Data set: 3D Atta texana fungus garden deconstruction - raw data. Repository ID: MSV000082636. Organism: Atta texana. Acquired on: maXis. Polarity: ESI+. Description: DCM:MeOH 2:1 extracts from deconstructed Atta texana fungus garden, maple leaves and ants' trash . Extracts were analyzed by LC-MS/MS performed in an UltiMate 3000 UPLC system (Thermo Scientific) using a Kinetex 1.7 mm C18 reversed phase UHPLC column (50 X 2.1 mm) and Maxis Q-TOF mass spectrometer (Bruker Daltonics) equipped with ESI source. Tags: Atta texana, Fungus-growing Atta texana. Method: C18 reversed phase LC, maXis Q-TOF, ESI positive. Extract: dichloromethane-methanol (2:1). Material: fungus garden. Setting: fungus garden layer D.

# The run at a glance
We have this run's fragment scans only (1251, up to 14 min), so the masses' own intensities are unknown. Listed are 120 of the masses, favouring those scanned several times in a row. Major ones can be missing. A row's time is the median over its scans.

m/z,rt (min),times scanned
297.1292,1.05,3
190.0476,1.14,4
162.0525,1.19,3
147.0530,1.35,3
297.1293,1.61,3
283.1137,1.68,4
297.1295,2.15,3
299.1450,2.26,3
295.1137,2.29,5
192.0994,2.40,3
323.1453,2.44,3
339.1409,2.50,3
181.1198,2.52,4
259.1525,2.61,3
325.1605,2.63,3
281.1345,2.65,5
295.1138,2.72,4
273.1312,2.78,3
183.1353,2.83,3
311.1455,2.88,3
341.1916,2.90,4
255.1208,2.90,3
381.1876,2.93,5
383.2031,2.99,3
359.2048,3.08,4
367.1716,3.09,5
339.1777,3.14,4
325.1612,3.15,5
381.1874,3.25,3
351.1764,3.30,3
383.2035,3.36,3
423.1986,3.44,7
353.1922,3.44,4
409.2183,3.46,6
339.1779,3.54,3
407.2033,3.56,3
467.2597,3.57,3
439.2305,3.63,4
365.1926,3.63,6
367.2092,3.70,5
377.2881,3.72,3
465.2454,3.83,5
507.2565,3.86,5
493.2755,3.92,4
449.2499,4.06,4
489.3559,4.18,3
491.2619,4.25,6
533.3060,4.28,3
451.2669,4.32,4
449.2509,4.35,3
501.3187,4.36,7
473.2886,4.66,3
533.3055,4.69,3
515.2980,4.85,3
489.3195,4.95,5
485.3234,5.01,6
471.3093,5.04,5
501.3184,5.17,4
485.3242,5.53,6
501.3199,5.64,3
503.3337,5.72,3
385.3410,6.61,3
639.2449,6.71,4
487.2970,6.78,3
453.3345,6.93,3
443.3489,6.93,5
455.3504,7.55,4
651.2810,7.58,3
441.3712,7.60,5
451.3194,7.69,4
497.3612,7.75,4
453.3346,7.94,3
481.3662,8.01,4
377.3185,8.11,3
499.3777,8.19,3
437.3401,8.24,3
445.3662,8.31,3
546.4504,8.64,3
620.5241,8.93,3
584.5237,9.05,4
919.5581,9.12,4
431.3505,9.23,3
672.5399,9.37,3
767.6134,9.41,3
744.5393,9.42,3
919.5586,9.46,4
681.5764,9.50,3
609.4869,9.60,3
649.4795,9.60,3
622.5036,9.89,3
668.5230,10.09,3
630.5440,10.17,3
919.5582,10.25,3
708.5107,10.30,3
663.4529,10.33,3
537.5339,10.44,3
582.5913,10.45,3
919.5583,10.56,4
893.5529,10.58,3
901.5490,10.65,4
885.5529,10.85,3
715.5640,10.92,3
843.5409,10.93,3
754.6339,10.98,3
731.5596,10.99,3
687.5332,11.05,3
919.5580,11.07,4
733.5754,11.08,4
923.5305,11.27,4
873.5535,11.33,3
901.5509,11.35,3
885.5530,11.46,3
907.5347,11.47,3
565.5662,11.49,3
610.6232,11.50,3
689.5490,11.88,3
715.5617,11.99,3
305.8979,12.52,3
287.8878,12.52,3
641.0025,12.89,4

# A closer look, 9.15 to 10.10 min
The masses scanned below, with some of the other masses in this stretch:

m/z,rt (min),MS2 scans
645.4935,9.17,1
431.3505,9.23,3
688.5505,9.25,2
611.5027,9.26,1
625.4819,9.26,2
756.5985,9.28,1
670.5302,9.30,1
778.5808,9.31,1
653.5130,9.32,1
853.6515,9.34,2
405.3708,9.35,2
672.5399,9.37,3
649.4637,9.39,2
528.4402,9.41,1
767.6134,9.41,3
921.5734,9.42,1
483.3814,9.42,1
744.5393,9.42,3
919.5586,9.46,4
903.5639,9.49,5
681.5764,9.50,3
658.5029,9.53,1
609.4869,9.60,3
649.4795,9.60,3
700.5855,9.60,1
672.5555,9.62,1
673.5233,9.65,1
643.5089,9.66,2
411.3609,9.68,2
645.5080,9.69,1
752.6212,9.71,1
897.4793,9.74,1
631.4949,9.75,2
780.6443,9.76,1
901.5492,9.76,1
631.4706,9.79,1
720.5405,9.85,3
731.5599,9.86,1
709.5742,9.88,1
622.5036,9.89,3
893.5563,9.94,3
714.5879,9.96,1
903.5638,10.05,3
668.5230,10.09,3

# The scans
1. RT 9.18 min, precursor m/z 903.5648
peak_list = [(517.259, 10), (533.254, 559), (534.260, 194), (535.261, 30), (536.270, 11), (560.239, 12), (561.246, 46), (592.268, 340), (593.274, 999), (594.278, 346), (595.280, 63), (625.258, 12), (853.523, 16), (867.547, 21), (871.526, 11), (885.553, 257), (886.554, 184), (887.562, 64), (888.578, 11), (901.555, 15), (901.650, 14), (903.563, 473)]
Ion formula probably C55H75N4O7+.
Peaks:
- 592.268: C37H38NO6+
- 593.274: C35H37N4O5+
- 885.553: C55H73N4O6+ (H2O lost)
- 903.563: C55H75N4O7+ precursor

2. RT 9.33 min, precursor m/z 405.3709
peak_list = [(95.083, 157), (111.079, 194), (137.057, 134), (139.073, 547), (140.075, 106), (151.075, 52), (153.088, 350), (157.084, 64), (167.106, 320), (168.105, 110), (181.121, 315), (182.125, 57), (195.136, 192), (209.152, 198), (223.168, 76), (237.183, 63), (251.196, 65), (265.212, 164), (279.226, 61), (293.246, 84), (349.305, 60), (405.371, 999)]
Ion formula probably C27H49O2+. This scan alone may not settle the call.

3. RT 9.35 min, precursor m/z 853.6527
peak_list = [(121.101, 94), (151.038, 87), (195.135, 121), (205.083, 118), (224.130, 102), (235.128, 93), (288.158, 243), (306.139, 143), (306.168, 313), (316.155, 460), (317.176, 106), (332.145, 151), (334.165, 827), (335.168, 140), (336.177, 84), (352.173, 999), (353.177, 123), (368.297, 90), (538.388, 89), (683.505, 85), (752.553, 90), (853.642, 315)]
Unassigned.

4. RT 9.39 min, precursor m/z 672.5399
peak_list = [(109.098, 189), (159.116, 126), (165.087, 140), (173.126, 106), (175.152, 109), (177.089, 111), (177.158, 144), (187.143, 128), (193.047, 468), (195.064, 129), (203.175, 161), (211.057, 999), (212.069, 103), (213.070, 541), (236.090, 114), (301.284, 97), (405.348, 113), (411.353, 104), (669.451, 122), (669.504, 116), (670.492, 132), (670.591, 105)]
Ion formula probably C38H74NO8+. This scan alone may not settle the call. Some main peaks are unassigned, so the spectrum may be mixed.

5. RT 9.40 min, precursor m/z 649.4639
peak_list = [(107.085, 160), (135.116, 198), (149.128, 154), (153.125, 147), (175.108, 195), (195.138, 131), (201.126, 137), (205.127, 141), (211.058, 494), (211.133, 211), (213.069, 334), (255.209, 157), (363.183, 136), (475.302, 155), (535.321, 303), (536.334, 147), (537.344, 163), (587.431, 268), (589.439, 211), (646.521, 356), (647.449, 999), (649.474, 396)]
Low-mass fragments fit 149.128 C6H17N2O2+, 135.116 C10H15+, 107.085 C8H11+.

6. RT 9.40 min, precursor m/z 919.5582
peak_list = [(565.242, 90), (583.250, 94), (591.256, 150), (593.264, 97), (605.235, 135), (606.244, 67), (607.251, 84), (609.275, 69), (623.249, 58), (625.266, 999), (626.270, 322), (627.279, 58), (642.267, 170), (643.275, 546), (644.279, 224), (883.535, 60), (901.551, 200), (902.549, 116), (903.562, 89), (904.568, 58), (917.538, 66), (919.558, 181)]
C55H75N4O8+; most likely C55H74N4O8 as [M+H]+. No structure assigned. This scan alone may not settle the call.
Peaks:
- 591.256: C32H37N3O8+•
- 593.264: C36H37N2O6+
- 607.251: C35H35N4O6+
- 623.249: C35H35N4O7+
- 625.266: C35H37N4O7+
- 627.279: C35H39N4O7+
- 642.267: C35H38N4O8+•
- 643.275: C35H39N4O8+
- 883.535: C55H71N4O6+ (2 H2O lost)
- 901.551: C55H73N4O7+ (H2O lost)
- 919.558: C55H75N4O8+ precursor

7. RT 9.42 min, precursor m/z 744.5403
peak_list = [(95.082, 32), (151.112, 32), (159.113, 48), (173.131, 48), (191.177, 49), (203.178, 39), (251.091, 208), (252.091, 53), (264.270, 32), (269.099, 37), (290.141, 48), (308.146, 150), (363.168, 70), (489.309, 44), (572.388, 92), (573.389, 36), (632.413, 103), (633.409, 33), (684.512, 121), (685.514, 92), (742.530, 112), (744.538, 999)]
Low-mass fragments fit 159.113 C7H15N2O2+, 151.112 C10H15O+.

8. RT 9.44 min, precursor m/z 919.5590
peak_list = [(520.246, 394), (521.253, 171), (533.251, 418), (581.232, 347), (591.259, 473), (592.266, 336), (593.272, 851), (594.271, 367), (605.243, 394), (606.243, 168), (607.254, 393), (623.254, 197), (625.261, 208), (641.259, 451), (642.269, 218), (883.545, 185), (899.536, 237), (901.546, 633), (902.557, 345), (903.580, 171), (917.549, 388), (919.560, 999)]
C55H75N4O8+; most likely C55H74N4O8 as [M+H]+. No structure assigned. This scan alone may not settle the call.
Peaks:
- 533.251: C32H37O7+
- 591.259: C35H35N4O5+
- 605.243: C37H35NO7+•
- 607.254: C35H35N4O6+
- 623.254: C37H37NO8+•
- 641.259: C35H37N4O8+
- 642.269: C35H38N4O8+•
- 901.546: C55H73N4O7+ (H2O lost)
- 902.557: C55H74N4O7+•
- 919.560: C55H75N4O8+ precursor

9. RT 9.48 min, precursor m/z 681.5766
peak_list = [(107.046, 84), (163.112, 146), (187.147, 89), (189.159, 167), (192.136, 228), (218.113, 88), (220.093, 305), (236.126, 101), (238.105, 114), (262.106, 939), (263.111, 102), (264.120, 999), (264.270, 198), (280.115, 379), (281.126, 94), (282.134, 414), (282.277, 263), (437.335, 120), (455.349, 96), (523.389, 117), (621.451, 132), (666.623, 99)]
Low-mass fragments fit 163.112 C11H15O+.

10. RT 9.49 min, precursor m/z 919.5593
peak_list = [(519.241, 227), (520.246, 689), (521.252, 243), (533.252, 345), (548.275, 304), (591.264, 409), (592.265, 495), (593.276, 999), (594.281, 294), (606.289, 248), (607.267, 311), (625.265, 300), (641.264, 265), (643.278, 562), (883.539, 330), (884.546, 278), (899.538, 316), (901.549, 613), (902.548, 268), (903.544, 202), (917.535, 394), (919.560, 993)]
C55H75N4O8+; most likely C55H74N4O8 as [M+H]+. No structure assigned.
Peaks:
- 519.241: C32H31N4O3+
- 548.275: C31H38N3O6+
- 591.264: C37H37NO6+•
- 592.265: C32H38N3O8+
- 593.276: C35H37N4O5+
- 607.267: C38H39O7+
- 625.265: C35H37N4O7+
- 643.278: C35H39N4O8+
- 883.539: C55H71N4O6+ (2 H2O lost)
- 884.546: C55H72N4O6+•
- 901.549: C55H73N4O7+ (H2O lost)
- 919.560: C55H75N4O8+ precursor

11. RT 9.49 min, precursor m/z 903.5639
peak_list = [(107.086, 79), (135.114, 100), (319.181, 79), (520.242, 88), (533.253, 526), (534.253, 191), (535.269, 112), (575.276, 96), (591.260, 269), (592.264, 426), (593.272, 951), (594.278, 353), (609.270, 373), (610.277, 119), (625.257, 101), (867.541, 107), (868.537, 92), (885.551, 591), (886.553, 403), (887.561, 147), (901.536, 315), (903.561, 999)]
C55H75N4O7+; most likely C55H74N4O7 as [M+H]+. No structure assigned. Likely class: Tetrapyrroles and derivatives. This scan alone may not settle the call.
Peaks:
- 107.086: C8H11+
- 319.181: C21H23N2O+
- 520.242: C29H34N3O6+
- 534.253: C34H34N2O4+•
- 591.260: C35H35N4O5+
- 593.272: C35H37N4O5+
- 609.270: C35H37N4O6+
- 610.277: C37H40NO7+
- 867.541: C55H71N4O5+ (2 H2O lost)
- 885.551: C55H73N4O6+ (H2O lost)
- 903.561: C55H75N4O7+ precursor

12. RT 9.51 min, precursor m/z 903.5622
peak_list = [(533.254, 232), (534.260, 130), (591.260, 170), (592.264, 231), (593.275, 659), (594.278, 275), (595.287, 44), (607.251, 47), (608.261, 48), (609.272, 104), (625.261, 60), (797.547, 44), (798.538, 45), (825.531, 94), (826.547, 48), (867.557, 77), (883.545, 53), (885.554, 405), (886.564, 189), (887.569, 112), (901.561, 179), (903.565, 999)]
C55H75N4O7+; most likely C55H74N4O7 as [M+H]+. No structure assigned.
Peaks:
- 534.260: C30H36N3O6+
- 591.260: C35H35N4O5+
- 593.275: C35H37N4O5+
- 608.261: C37H38NO7+
- 609.272: C35H37N4O6+
- 798.538: C49H72N3O6+ (C6H3NO lost)
- 825.531: C53H69N4O4+ (C2H6O3 lost)
- 885.554: C55H73N4O6+ (H2O lost)
- 903.565: C55H75N4O7+ precursor

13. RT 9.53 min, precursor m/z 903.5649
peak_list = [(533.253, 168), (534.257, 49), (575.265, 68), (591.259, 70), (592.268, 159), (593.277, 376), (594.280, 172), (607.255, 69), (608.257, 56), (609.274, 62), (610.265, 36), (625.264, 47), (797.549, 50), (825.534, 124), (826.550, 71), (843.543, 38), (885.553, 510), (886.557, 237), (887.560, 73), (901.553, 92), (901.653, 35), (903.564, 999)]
C55H75N4O7+; most likely C55H74N4O7 as [M+H]+. No structure assigned. Likely class: Tetrapyrroles and derivatives.
Peaks:
- 575.265: C35H35N4O4+
- 591.259: C35H35N4O5+
- 592.268: C37H38NO6+
- 593.277: C35H37N4O5+
- 607.255: C35H35N4O6+
- 609.274: C37H39NO7+•
- 625.264: C35H37N4O7+
- 825.534: C53H69N4O4+ (C2H6O3 lost)
- 826.550: C54H72N3O4+ (CH3NO3 lost)
- 843.543: C53H71N4O5+ (C2H4O2 lost)
- 885.553: C55H73N4O6+ (H2O lost)
- 903.564: C55H75N4O7+ precursor

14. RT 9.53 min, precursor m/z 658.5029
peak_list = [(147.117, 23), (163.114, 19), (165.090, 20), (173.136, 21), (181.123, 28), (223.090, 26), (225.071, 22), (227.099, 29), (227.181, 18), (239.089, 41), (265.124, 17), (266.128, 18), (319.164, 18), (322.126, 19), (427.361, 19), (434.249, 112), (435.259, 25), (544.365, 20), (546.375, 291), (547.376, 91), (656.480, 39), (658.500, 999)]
Low-mass fragments fit 147.117 C11H15+.

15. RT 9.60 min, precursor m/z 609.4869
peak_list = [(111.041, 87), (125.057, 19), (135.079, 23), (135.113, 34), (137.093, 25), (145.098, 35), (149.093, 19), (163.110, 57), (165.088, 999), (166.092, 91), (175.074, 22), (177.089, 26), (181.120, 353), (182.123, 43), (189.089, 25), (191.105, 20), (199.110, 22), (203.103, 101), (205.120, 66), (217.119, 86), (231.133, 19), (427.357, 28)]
Ion formula probably C40H65O4+. This scan alone may not settle the call. Some main peaks are unassigned, so the spectrum may be mixed.

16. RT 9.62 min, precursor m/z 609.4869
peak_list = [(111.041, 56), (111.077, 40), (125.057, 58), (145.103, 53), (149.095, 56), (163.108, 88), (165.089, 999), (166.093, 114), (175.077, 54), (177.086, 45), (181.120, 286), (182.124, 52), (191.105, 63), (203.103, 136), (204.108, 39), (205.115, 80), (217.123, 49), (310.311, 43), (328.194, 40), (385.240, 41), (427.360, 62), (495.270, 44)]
Ion formula probably C40H65O4+. This scan alone may not settle the call. Some main peaks are unassigned, so the spectrum may be mixed.

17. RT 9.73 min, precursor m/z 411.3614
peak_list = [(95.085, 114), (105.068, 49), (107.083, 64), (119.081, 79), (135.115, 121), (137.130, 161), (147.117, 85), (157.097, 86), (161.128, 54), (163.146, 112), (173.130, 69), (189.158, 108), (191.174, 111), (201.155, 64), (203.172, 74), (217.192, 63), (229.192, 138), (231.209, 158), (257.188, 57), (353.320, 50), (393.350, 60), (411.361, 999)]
The ion is C29H47O+.

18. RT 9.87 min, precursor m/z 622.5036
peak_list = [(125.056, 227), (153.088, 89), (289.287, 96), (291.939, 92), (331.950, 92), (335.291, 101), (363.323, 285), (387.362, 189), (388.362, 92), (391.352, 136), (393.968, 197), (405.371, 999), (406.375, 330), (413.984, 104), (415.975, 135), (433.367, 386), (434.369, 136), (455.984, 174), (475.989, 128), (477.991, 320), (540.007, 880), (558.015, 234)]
Ion formula probably C37H68NO6+. This scan alone may not settle the call.

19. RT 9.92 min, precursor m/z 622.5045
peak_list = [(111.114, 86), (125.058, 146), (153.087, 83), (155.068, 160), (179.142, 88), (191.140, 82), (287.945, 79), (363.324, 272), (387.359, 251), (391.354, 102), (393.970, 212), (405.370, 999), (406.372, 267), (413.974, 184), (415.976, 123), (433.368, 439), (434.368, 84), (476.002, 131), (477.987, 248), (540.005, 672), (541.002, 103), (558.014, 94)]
Ion formula probably C37H68NO6+. This scan alone may not settle the call.

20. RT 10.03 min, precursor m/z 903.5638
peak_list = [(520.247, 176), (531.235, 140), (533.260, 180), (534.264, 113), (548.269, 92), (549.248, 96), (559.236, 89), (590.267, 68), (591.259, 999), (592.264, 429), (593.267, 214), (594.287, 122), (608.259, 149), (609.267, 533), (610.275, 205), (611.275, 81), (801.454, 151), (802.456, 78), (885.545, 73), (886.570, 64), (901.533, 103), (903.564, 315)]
C55H75N4O7+; most likely C55H74N4O7 as [M+H]+. No structure assigned.
Peaks:
- 520.247: C34H34NO4+
- 531.235: C32H35O7+
- 534.264: C35H36NO4+
- 549.248: C33H33N4O4+
- 559.236: C34H31N4O4+
- 590.267: C36H36N3O5+
- 591.259: C35H35N4O5+
- 594.287: C37H40NO6+
- 609.267: C35H37N4O6+
- 610.275: C35H38N4O6+•
- 611.275: C36H39N2O7+
- 801.454: C49H61N4O6+ (C6H14O lost)
- 903.564: C55H75N4O7+ precursor

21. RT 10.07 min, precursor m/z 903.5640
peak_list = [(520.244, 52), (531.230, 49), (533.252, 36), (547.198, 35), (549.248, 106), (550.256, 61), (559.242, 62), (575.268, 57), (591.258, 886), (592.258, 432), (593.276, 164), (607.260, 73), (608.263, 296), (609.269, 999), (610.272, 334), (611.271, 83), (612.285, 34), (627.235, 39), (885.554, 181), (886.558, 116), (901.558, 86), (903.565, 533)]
C55H75N4O7+; most likely C55H74N4O7 as [M+H]+. No structure assigned. Likely class: Tetrapyrroles and derivatives.
Peaks:
- 520.244: C29H34N3O6+
- 531.230: C34H31N2O4+
- 549.248: C33H33N4O4+
- 559.242: C32H35N2O7+
- 591.258: C35H35N4O5+
- 593.276: C35H37N4O5+
- 608.263: C37H38NO7+
- 609.269: C35H37N4O6+
- 885.554: C55H73N4O6+ (H2O lost)
- 886.558: C55H74N4O6+•

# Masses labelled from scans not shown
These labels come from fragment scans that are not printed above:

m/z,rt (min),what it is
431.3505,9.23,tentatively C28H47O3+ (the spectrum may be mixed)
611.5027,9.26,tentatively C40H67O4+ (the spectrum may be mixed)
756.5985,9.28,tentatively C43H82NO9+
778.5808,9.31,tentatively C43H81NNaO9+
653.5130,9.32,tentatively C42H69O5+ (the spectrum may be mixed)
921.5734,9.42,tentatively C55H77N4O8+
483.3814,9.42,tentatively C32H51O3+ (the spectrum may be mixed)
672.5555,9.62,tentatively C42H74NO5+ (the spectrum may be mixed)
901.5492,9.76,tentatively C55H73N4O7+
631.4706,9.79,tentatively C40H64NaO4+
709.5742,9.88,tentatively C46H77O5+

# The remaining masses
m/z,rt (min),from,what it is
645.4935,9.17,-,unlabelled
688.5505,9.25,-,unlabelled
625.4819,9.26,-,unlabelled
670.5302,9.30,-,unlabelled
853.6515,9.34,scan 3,unlabelled
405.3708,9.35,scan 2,tentatively C27H49O2+
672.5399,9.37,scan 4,tentatively C38H74NO8+ (the spectrum may be mixed)
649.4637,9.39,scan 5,unlabelled
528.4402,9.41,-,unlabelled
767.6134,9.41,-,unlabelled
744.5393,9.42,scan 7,unlabelled
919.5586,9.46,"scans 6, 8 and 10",probably C55H74N4O8 [M+H]+
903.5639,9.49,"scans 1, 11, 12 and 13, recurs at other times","probably C55H74N4O7 [M+H]+ (perhaps background, or a peak's tail)"
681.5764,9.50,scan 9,unlabelled
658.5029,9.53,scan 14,unlabelled
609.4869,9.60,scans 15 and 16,tentatively C40H65O4+ (the spectrum may be mixed)
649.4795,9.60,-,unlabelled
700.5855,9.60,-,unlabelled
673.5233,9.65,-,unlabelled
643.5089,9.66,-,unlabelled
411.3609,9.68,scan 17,probably C29H47O+
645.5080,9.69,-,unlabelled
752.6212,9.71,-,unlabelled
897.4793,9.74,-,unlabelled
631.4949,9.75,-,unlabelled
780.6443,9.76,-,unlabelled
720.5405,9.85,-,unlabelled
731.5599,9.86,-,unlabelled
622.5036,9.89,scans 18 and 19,tentatively C37H68NO6+
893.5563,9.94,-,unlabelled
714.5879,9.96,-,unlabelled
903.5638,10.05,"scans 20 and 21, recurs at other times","probably C55H74N4O7 [M+H]+ (perhaps background, or a peak's tail)"
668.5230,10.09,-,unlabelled